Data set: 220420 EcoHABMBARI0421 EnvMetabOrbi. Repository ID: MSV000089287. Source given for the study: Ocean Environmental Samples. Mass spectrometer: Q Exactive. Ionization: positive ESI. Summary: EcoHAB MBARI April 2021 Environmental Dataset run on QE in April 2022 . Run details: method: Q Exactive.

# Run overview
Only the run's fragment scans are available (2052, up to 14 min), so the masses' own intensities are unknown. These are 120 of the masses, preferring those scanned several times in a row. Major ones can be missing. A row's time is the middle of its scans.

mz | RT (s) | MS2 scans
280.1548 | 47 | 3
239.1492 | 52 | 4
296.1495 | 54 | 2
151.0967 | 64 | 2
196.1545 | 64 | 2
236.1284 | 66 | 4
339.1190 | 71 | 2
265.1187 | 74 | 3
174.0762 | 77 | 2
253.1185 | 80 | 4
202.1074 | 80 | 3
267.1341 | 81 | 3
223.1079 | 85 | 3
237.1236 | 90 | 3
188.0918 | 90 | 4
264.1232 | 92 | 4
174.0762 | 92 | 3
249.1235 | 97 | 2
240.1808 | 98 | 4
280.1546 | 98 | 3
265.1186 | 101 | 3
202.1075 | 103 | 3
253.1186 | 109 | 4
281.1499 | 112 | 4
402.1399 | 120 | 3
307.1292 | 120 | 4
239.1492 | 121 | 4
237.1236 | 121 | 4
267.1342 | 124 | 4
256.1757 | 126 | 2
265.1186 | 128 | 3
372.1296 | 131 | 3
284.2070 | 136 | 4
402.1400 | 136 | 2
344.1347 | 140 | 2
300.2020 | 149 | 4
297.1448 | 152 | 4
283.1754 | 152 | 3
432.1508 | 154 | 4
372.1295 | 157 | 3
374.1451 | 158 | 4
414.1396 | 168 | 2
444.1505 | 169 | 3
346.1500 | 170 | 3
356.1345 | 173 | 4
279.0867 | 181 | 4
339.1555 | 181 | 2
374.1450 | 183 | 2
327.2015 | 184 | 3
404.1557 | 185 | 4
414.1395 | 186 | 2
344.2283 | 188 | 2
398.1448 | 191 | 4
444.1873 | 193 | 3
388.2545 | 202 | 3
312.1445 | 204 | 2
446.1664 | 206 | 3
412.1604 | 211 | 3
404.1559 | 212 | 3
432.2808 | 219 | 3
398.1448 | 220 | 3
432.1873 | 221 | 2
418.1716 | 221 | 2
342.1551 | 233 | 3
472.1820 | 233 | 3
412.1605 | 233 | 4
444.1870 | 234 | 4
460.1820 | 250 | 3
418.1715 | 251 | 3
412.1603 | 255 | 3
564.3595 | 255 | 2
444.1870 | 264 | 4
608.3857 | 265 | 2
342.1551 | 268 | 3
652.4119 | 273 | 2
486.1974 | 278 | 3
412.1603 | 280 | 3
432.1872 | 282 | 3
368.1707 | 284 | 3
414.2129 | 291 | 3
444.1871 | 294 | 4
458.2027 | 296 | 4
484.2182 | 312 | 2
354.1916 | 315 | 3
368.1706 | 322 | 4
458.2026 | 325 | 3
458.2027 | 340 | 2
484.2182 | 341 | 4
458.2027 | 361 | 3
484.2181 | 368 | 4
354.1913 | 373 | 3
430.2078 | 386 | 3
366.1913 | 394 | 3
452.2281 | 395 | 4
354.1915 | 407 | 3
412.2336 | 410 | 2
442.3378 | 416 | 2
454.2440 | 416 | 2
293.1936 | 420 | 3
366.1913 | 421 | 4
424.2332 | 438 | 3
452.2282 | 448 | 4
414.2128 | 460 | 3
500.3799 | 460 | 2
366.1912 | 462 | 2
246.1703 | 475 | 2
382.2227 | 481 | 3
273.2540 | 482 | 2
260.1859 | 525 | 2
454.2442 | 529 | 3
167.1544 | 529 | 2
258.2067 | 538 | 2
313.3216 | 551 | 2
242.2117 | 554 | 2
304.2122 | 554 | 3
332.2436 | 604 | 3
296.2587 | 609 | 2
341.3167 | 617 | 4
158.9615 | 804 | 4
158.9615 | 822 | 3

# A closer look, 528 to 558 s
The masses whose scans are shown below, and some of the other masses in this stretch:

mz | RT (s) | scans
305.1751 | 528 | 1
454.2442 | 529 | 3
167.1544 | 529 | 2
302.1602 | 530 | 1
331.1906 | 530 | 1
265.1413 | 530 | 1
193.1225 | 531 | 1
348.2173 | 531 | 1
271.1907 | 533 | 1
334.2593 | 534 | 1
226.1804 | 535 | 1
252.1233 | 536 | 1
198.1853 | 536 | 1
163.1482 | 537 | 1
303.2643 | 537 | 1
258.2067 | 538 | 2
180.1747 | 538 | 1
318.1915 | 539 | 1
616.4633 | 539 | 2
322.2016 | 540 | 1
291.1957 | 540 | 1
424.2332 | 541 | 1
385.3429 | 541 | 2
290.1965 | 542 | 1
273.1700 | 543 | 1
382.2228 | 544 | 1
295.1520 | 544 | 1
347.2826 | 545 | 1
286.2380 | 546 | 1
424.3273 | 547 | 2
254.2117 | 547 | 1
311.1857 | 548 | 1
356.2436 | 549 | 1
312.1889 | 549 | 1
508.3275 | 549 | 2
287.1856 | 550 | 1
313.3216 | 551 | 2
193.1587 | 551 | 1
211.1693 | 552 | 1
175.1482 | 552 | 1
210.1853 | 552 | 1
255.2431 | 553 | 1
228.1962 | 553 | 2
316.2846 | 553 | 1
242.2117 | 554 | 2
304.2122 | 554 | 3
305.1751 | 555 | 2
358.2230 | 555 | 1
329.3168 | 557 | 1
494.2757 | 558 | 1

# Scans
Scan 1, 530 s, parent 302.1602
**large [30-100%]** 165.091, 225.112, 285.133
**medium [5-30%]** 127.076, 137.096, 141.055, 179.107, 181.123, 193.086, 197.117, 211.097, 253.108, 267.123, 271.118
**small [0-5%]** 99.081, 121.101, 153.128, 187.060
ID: Ion C14H24NO6+, likely [M+NH4]+ of C14H20O6; structure open.
Peak assignments:
- 99.081: C6H11O+
- 121.101: C9H13+ (loss of C5H11NO6)
- 127.076: C7H11O2+ (loss of C7H13NO4)
- 137.096: C9H13O+ (loss of C5H11NO5)
- 141.055: C7H9O3+ (loss of C7H15NO3)
- 165.091: C10H13O2+ (loss of C4H11NO4)
- 179.107: C11H15O2+ (loss of C3H9NO4)
- 181.123: C11H17O2+ (loss of C3H7NO4)
- 193.086: C11H13O3+
- 197.117: C11H17O3+ (loss of C3H7NO3)
- 211.097: C11H15O4+ (loss of C3H9NO2)
- 225.112: C12H17O4+ (loss of C2H7NO2)
- 253.108: C13H17O5+
- 267.123: C14H19O5+ (loss of H2O + NH3)
- 271.118: C13H19O6+ (loss of CH5N)
- 285.133: C14H21O6+ (loss of NH3)

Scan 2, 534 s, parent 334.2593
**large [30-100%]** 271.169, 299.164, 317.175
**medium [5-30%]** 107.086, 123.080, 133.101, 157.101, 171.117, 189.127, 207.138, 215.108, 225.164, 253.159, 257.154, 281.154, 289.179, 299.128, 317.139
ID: Ion formula probably C17H36NO5+. This spectrum alone may not be enough to confirm it. Some main peaks are unassigned, so the spectrum may be mixed.

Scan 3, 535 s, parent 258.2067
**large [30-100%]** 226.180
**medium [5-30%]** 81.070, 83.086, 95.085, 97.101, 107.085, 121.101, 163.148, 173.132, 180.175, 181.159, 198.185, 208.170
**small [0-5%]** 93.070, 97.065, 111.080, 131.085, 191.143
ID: Composition C14H28NO3+; not identified further. Class: Fatty Acyls.
Peak assignments:
- 81.070: C6H9+ (loss of C8H19NO3)
- 83.086: C6H11+ (loss of C8H17NO3)
- 93.070: C7H9+
- 95.085: C7H11+ (loss of C7H17NO3)
- 97.101: C7H13+ (loss of C7H15NO3)
- 107.085: C8H11+
- 121.101: C9H13+
- 163.148: C12H19+
- 173.132: C13H17+
- 180.175: C12H22N+ (loss of C2H6O3)
- 181.159: C12H21O+ (loss of C2H7NO2)
- 198.185: C12H24NO+ (loss of C2H4O2)
- 208.170: C13H22NO+
- 226.180: C13H24NO2+ (loss of CH4O)

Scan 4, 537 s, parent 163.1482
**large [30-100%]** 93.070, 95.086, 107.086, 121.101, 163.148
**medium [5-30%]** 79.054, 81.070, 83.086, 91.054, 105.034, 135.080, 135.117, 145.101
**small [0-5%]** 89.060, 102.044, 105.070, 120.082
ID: Composition C12H19+; not identified further. May be an in-source fragment.
Peak assignments:
- 79.054: C6H7+ (loss of C6H12)
- 81.070: C6H9+ (loss of C6H10)
- 83.086: C6H11+ (loss of C6H8)
- 91.054: C7H7+ (loss of C5H12)
- 93.070: C7H9+ (loss of C5H10)
- 95.086: C7H11+ (loss of C5H8)
- 105.070: C8H9+ (loss of C4H10)
- 107.086: C8H11+ (loss of C4H8)
- 121.101: C9H13+ (loss of C3H6)
- 135.117: C10H15+ (loss of C2H4)
- 163.148: C12H19+ (precursor)

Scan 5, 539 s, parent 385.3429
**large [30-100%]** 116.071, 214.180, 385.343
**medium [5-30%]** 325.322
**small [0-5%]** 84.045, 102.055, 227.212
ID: Ion C22H45N2O3+, likely [M+H]+ of C22H44N2O3; structure open. Class: Organonitrogen compounds.
Peak assignments:
- 102.055: C4H8NO2+
- 116.071: C5H10NO2+
- 214.180: C12H24NO2+ (loss of C10H21NO)
- 325.322: C20H41N2O+ (loss of C2H4O2)
- 385.343: C22H45N2O3+ (precursor)

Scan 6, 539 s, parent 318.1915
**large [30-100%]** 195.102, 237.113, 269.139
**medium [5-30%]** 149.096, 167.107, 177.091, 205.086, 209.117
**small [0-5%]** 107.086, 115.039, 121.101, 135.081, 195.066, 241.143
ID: Ion C15H28NO6+, likely [M+NH4]+ of C15H24O6; structure open.
Peak assignments:
- 149.096: C10H13O+
- 167.107: C10H15O2+ (loss of C5H13NO4)
- 205.086: C12H13O3+
- 209.117: C12H17O3+
- 237.113: C13H17O4+
- 269.139: C14H21O5+

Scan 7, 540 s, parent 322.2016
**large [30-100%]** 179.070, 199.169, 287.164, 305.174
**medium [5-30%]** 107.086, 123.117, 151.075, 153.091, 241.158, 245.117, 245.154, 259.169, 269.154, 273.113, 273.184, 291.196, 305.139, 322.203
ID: Composition C18H28NO4+; not identified further.
Peak assignments:
- 107.086: C8H11+
- 123.117: C9H15+ (loss of C9H13NO4)
- 151.075: C9H11O2+ (loss of C9H17NO2)
- 153.091: C9H13O2+ (loss of C9H15NO2)
- 179.070: C10H11O3+ (loss of C8H17NO)
- 199.169: C12H23O2+ (loss of C6H5NO2)
- 241.158: C17H21O+
- 245.117: C15H17O3+
- 245.154: C16H21O2+ (loss of C2H7NO2)
- 259.169: C17H23O2+ (loss of CH5NO2)
- 269.154: C18H21O2+ (loss of 2 H2O + NH3)
- 287.164: C18H23O3+ (loss of H2O + NH3)
- 305.174: C18H25O4+ (loss of NH3)
- 322.203: C18H28NO4+ (precursor)

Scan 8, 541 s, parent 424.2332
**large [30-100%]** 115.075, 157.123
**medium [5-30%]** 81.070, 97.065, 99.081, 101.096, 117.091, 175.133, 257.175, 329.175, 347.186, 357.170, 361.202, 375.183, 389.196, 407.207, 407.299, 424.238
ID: Ion C22H34NO7+, likely [M+NH4]+ of C22H30O7; structure open.
Peak assignments:
- 81.070: C6H9+
- 97.065: C6H9O+
- 99.081: C6H11O+
- 101.096: C6H13O+
- 115.075: C6H11O2+
- 117.091: C6H13O2+
- 157.123: C9H17O2+
- 175.133: C9H19O3+
- 257.175: C14H25O4+ (loss of C8H9NO3)
- 329.175: C20H25O4+
- 347.186: C20H27O5+ (loss of C2H7NO2)
- 357.170: C21H25O5+
- 361.202: C21H29O5+ (loss of CH5NO2)
- 389.196: C22H29O6+ (loss of H2O + NH3)
- 407.207: C22H31O7+ (loss of NH3)
- 424.238: C22H34NO7+ (precursor)

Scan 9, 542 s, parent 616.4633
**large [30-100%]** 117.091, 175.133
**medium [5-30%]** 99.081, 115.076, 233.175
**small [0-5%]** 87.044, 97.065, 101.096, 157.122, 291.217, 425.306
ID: [M+NH4]+ of C30H62O11: PPG (10), CC(O)COC(C)COC(C)COC(C)COC(C)COC(C)COC(C)COC(C)COC(C)COC(C)CO, or an isomer much like it. Class: Organooxygen compounds.
Chance of each structure for C30H62O11 [M+NH4]+:
- PPG (10), CC(O)COC(C)COC(C)COC(C)COC(C)COC(C)COC(C)COC(C)COC(C)COC(C)CO, p=0.48
- CC(O)COC(C)COC(C)COC(C)COC(C)COCC(C)OCC(C)OCC(C)OCC(C)OCC(C)O, p=0.10
- not listed, p=0.42
Peak assignments:
- 87.044: C4H7O2+
- 97.065: C6H9O+
- 99.081: C6H11O+
- 101.096: C6H13O+
- 115.076: C6H11O2+
- 117.091: C6H13O2+
- 175.133: C9H19O3+
- 233.175: C12H25O4+
- 291.217: C15H31O5+

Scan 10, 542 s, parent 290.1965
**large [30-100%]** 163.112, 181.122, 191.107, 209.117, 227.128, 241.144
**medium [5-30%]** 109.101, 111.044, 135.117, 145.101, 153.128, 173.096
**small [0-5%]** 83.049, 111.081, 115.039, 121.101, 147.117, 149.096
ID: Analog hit: 4-Oxododecanedioic acid | O=C(O)CCCCCCCC(=O)CCC(=O)O | [M+NH4]+ | delta +28.0313 | +C2H4. Ion C14H28NO5+, neutral C14H24O5. Treat the relationship as a lead only.
Peak assignments:
- 83.049: C5H7O+
- 109.101: C8H13+ (loss of C6H15NO5)
- 111.044: C6H7O2+
- 111.081: C7H11O+ (loss of C7H17NO4)
- 121.101: C9H13+
- 135.117: C10H15+
- 145.101: C11H13+
- 147.117: C11H15+
- 149.096: C10H13O+
- 153.128: C10H17O+ (loss of C4H11NO4)
- 163.112: C11H15O+
- 173.096: C12H13O+
- 181.122: C11H17O2+
- 191.107: C12H15O2+
- 209.117: C12H17O3+
- 227.128: C12H19O4+

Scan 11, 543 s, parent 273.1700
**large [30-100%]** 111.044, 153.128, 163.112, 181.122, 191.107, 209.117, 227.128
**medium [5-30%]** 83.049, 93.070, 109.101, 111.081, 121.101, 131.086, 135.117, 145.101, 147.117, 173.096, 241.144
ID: Comes out with scan 10, and the two masses fit one molecule, C14H24O5, as [M+NH4]+ there and [M+H]+ here. So this ion is probably C14H25O5+.
Peak assignments:
- 83.049: C5H7O+ (loss of C9H18O4)
- 93.070: C7H9+ (loss of C7H16O5)
- 109.101: C8H13+ (loss of C6H12O5)
- 111.044: C6H7O2+ (loss of C8H18O3)
- 111.081: C7H11O+ (loss of C7H14O4)
- 121.101: C9H13+ (loss of C5H12O5)
- 131.086: C10H11+
- 135.117: C10H15+ (loss of C4H10O5)
- 145.101: C11H13+
- 147.117: C11H15+
- 153.128: C10H17O+ (loss of C4H8O4)
- 163.112: C11H15O+
- 173.096: C12H13O+
- 181.122: C11H17O2+ (loss of C3H8O3)
- 191.107: C12H15O2+
- 209.117: C12H17O3+
- 227.128: C12H19O4+ (loss of C2H6O)
- 241.144: C13H21O4+ (loss of CH4O)

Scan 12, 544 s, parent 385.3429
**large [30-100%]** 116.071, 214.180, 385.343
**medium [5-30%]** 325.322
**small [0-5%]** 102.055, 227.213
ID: Ion C22H45N2O3+, likely [M+H]+ of C22H44N2O3; structure open. Class: Organonitrogen compounds.
Peak assignments:
- 116.071: C5H10NO2+
- 214.180: C12H24NO2+ (loss of C10H21NO)
- 325.322: C20H41N2O+ (loss of C2H4O2)
- 385.343: C22H45N2O3+ (precursor)

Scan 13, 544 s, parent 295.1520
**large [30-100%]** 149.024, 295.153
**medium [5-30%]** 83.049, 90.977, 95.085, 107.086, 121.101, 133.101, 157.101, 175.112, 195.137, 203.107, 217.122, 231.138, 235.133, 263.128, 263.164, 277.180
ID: Comes out with scan 10, and together they fit one molecule, C14H24O5, as [M+NH4]+ there and [M+Na]+ here. That would make the ion C14H24NaO5+.

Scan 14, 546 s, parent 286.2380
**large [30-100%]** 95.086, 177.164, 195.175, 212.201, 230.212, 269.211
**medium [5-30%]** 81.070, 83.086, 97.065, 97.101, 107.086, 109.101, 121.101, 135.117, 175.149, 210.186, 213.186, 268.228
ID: Composition C16H32NO3+; not identified further.
Peak assignments:
- 81.070: C6H9+
- 83.086: C6H11+
- 95.086: C7H11+ (loss of C9H21NO3)
- 97.065: C6H9O+ (loss of C10H23NO2)
- 97.101: C7H13+ (loss of C9H19NO3)
- 107.086: C8H11+
- 109.101: C8H13+ (loss of C8H19NO3)
- 121.101: C9H13+
- 135.117: C10H15+
- 175.149: C13H19+
- 177.164: C13H21+
- 195.175: C13H23O+ (loss of C3H9NO2)
- 210.186: C13H24NO+ (loss of C3H8O2)
- 212.201: C13H26NO+ (loss of C3H6O2)
- 213.186: C13H25O2+ (loss of C3H7NO)
- 230.212: C13H28NO2+ (loss of C3H4O)
- 268.228: C16H30NO2+ (loss of H2O)
- 269.211: C16H29O3+ (loss of NH3)

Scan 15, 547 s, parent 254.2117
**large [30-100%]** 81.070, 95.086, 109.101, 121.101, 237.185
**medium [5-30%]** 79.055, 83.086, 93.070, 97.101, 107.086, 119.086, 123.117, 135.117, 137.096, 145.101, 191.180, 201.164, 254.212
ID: Composition C15H28NO2+; not identified further.
Peak assignments:
- 79.055: C6H7+ (loss of C9H21NO2)
- 81.070: C6H9+ (loss of C9H19NO2)
- 83.086: C6H11+ (loss of C9H17NO2)
- 93.070: C7H9+ (loss of C8H19NO2)
- 95.086: C7H11+ (loss of C8H17NO2)
- 97.101: C7H13+ (loss of C8H15NO2)
- 107.086: C8H11+ (loss of C7H17NO2)
- 109.101: C8H13+ (loss of C7H15NO2)
- 119.086: C9H11+
- 121.101: C9H13+ (loss of C6H15NO2)
- 123.117: C9H15+ (loss of C6H13NO2)
- 135.117: C10H15+ (loss of C5H13NO2)
- 137.096: C9H13O+ (loss of C6H15NO)
- 191.180: C14H23+ (loss of CH5NO2)
- 201.164: C15H21+ (loss of 2 H2O + NH3)
- 237.185: C15H25O2+ (loss of NH3)
- 254.212: C15H28NO2+ (precursor)

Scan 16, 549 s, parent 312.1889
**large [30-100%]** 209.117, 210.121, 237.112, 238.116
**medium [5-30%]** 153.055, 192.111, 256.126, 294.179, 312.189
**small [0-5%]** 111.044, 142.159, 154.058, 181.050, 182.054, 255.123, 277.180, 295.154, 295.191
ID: Ion formula probably C17H27O5+. The selected precursor is its M+1 isotope peak.

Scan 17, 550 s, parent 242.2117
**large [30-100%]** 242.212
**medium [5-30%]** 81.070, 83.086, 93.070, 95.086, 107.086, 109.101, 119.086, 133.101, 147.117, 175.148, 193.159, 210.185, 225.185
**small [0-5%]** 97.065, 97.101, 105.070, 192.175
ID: Composition C14H28NO2+; not identified further.
Peak assignments:
- 81.070: C6H9+ (loss of C8H19NO2)
- 83.086: C6H11+ (loss of C8H17NO2)
- 93.070: C7H9+
- 95.086: C7H11+ (loss of C7H17NO2)
- 97.065: C6H9O+ (loss of C8H19NO)
- 97.101: C7H13+ (loss of C7H15NO2)
- 105.070: C8H9+
- 107.086: C8H11+
- 109.101: C8H13+ (loss of C6H15NO2)
- 119.086: C9H11+
- 133.101: C10H13+
- 147.117: C11H15+
- 175.148: C13H19+
- 192.175: C13H22N+
- 193.159: C13H21O+
- 210.185: C13H24NO+ (loss of CH4O)
- 225.185: C14H25O2+ (loss of NH3)
- 242.212: C14H28NO2+ (precursor)

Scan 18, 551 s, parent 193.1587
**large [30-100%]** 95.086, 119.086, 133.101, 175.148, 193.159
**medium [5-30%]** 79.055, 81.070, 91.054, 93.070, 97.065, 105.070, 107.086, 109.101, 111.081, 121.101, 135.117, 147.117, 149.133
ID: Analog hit: FA 14:1 | [M+H-H2O]+ | delta -16.0313 | -CH4. That gives C13H21O+. The link is tentative.
Peak assignments:
- 79.055: C6H7+ (loss of C7H14O)
- 81.070: C6H9+ (loss of C7H12O)
- 91.054: C7H7+ (loss of C6H14O)
- 93.070: C7H9+ (loss of C6H12O)
- 95.086: C7H11+ (loss of C6H10O)
- 97.065: C6H9O+ (loss of C7H12)
- 105.070: C8H9+ (loss of C5H12O)
- 107.086: C8H11+ (loss of C5H10O)
- 109.101: C8H13+ (loss of C5H8O)
- 111.081: C7H11O+ (loss of C6H10)
- 119.086: C9H11+ (loss of C4H10O)
- 121.101: C9H13+ (loss of C4H8O)
- 133.101: C10H13+ (loss of C3H8O)
- 135.117: C10H15+ (loss of C3H6O)
- 147.117: C11H15+ (loss of C2H6O)
- 149.133: C11H17+ (loss of C2H4O)
- 175.148: C13H19+ (loss of H2O)
- 193.159: C13H21O+ (precursor)

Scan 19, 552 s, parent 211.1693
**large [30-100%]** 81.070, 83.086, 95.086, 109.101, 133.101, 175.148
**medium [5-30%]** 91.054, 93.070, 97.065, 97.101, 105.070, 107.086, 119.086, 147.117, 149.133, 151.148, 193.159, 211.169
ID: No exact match. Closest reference: 3-hydroxylauric acid, CCCCCCCCCC(O)CC(=O)O ([M+H-H2O]+ 199.1693), shifted by +12.0000 (+C). That gives C13H23O2+. Treat the relationship as a lead only.
Peak assignments:
- 81.070: C6H9+ (loss of C7H14O2)
- 83.086: C6H11+ (loss of C7H12O2)
- 91.054: C7H7+
- 93.070: C7H9+ (loss of C6H14O2)
- 95.086: C7H11+ (loss of C6H12O2)
- 97.065: C6H9O+ (loss of C7H14O)
- 97.101: C7H13+ (loss of C6H10O2)
- 105.070: C8H9+
- 107.086: C8H11+ (loss of C5H12O2)
- 109.101: C8H13+ (loss of C5H10O2)
- 133.101: C10H13+
- 147.117: C11H15+
- 149.133: C11H17+ (loss of C2H6O2)
- 151.148: C11H19+ (loss of C2H4O2)
- 175.148: C13H19+ (loss of 2 H2O)
- 193.159: C13H21O+ (loss of H2O)
- 211.169: C13H23O2+ (precursor)

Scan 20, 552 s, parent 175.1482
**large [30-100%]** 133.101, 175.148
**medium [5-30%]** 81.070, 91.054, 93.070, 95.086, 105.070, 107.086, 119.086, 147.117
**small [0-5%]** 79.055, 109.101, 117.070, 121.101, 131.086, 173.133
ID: Composition C13H19+; not identified further.
Peak assignments:
- 79.055: C6H7+ (loss of C7H12)
- 81.070: C6H9+ (loss of C7H10)
- 91.054: C7H7+ (loss of C6H12)
- 93.070: C7H9+ (loss of C6H10)
- 95.086: C7H11+ (loss of C6H8)
- 105.070: C8H9+ (loss of C5H10)
- 107.086: C8H11+ (loss of C5H8)
- 109.101: C8H13+ (loss of C5H6)
- 119.086: C9H11+ (loss of C4H8)
- 121.101: C9H13+ (loss of C4H6)
- 133.101: C10H13+ (loss of C3H6)
- 147.117: C11H15+ (loss of C2H4)
- 175.148: C13H19+ (precursor)

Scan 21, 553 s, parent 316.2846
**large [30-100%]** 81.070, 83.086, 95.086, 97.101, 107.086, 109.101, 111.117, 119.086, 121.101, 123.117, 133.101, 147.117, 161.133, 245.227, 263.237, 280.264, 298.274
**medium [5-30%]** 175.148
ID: Composition C18H38NO3+; not identified further.
Peak assignments:
- 81.070: C6H9+
- 83.086: C6H11+
- 95.086: C7H11+
- 97.101: C7H13+
- 107.086: C8H11+
- 109.101: C8H13+
- 111.117: C8H15+
- 119.086: C9H11+
- 121.101: C9H13+
- 123.117: C9H15+
- 133.101: C10H13+
- 147.117: C11H15+
- 161.133: C12H17+
- 245.227: C18H29+
- 263.237: C18H31O+ (loss of 2 H2O + NH3)
- 280.264: C18H34NO+ (loss of 2 H2O)
- 298.274: C18H36NO2+ (loss of H2O)

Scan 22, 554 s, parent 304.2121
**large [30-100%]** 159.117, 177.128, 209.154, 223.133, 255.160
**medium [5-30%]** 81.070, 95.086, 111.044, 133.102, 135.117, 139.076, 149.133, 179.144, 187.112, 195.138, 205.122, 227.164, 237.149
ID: Composition C15H30NO5+; not identified further.
Peak assignments:
- 81.070: C6H9+
- 95.086: C7H11+
- 111.044: C6H7O2+
- 133.102: C10H13+
- 135.117: C10H15+
- 139.076: C8H11O2+
- 149.133: C11H17+
- 159.117: C12H15+
- 177.128: C12H17O+
- 179.144: C12H19O+
- 187.112: C13H15O+
- 195.138: C12H19O2+
- 205.122: C13H17O2+
- 209.154: C13H21O2+
- 223.133: C13H19O3+
- 227.164: C13H23O3+ (loss of C2H7NO2)
- 237.149: C14H21O3+
- 255.160: C14H23O4+

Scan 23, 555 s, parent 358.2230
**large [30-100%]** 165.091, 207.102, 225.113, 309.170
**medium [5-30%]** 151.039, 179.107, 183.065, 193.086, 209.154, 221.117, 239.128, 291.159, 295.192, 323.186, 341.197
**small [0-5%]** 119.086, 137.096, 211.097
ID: Ion C18H32NO6+, likely [M+NH4]+ of C18H28O6; structure open.
Peak assignments:
- 119.086: C9H11+
- 137.096: C9H13O+
- 151.039: C8H7O3+
- 165.091: C10H13O2+ (loss of C8H19NO4)
- 179.107: C11H15O2+ (loss of C7H17NO4)
- 183.065: C9H11O4+ (loss of C9H21NO2)
- 193.086: C11H13O3+
- 209.154: C13H21O2+ (loss of C5H11NO4)
- 225.113: C12H17O4+ (loss of C6H15NO2)
- 239.128: C13H19O4+ (loss of C5H13NO2)
- 291.159: C17H23O4+
- 295.192: C17H27O4+ (loss of CH5NO2)
- 309.170: C17H25O5+
- 323.186: C18H27O5+ (loss of H2O + NH3)
- 341.197: C18H29O6+ (loss of NH3)

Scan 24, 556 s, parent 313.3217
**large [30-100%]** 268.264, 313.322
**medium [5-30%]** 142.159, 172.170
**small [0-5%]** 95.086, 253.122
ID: Ion C19H41N2O+, likely [M+H]+ of C19H40N2O; structure open.
Peak assignments:
- 142.159: C9H20N+ (loss of C10H21NO)
- 172.170: C10H22NO+ (loss of C9H19N)
- 268.264: C17H34NO+ (loss of C2H7N)
- 313.322: C19H41N2O+ (precursor)

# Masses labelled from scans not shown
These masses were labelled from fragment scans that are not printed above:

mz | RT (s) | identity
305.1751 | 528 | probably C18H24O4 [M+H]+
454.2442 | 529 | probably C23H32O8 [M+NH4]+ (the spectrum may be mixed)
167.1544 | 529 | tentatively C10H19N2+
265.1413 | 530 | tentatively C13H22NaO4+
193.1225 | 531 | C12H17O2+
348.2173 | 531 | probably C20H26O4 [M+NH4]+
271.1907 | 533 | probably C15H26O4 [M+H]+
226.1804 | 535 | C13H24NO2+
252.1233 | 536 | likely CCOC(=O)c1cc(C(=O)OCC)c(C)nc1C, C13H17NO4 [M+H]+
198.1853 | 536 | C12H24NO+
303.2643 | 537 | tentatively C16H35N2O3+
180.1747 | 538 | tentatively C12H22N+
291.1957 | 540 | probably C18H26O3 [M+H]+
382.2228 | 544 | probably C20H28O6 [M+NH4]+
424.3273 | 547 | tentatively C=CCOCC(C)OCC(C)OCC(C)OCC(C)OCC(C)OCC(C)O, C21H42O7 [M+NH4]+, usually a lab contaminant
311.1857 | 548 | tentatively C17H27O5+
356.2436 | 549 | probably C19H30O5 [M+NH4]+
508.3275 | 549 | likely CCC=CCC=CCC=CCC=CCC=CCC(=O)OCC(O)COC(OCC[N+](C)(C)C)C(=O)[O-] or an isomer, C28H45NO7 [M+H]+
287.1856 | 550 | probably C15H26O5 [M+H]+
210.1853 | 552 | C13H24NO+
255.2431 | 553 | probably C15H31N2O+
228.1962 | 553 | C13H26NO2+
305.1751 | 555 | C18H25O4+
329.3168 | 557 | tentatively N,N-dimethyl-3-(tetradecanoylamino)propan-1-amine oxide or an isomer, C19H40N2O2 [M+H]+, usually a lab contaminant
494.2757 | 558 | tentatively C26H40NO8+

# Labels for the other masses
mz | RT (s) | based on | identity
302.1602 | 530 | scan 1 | probably C14H20O6 [M+NH4]+
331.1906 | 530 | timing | probably [M+H]+ of the molecule that gives 348.2173 (C20H26O4)
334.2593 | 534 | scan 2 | tentatively C17H36NO5+ (the spectrum may be mixed)
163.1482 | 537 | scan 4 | C12H19+
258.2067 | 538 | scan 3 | C14H28NO3+
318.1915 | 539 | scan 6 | probably C15H24O6 [M+NH4]+
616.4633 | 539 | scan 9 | PPG (10) or an isomer, C30H62O11 [M+NH4]+, usually a lab contaminant
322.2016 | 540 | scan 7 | C18H28NO4+
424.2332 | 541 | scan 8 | probably C22H30O7 [M+NH4]+
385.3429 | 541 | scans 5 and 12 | probably C22H44N2O3 [M+H]+
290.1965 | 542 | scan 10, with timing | probably [M+NH4]+ of the molecule that gives 273.1700 (C14H24O5)
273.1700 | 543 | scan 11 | probably C14H24O5 [M+H]+
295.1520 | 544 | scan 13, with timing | probably [M+Na]+ of the molecule that gives 273.1700 (C14H24O5)
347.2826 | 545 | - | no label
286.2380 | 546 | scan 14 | C16H32NO3+
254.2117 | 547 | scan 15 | C15H28NO2+
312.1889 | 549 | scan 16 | perhaps an isotope peak of C17H27O5+
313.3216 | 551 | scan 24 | probably C19H40N2O [M+H]+
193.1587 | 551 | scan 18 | C13H21O+
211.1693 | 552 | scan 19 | C13H23O2+
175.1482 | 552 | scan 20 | C13H19+
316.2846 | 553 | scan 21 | C18H38NO3+
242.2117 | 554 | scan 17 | C14H28NO2+
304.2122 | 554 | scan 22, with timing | probably [M+NH4]+ of the molecule that gives 287.1856 (C15H26O5)
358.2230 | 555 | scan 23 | probably C18H28O6 [M+NH4]+

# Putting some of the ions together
- At 531 s, 2 masses probably come from one molecule, C20H26O4: 348.2173 [M+NH4]+ and 331.1906 [M+H]+.
- At 543 s, 3 masses probably come from one molecule, C14H24O5: 273.1700 [M+H]+, 295.1520 [M+Na]+ and 290.1965 [M+NH4]+.
- At 550 s, 2 masses probably come from one molecule, C15H26O5: 287.1856 [M+H]+ and 304.2122 [M+NH4]+.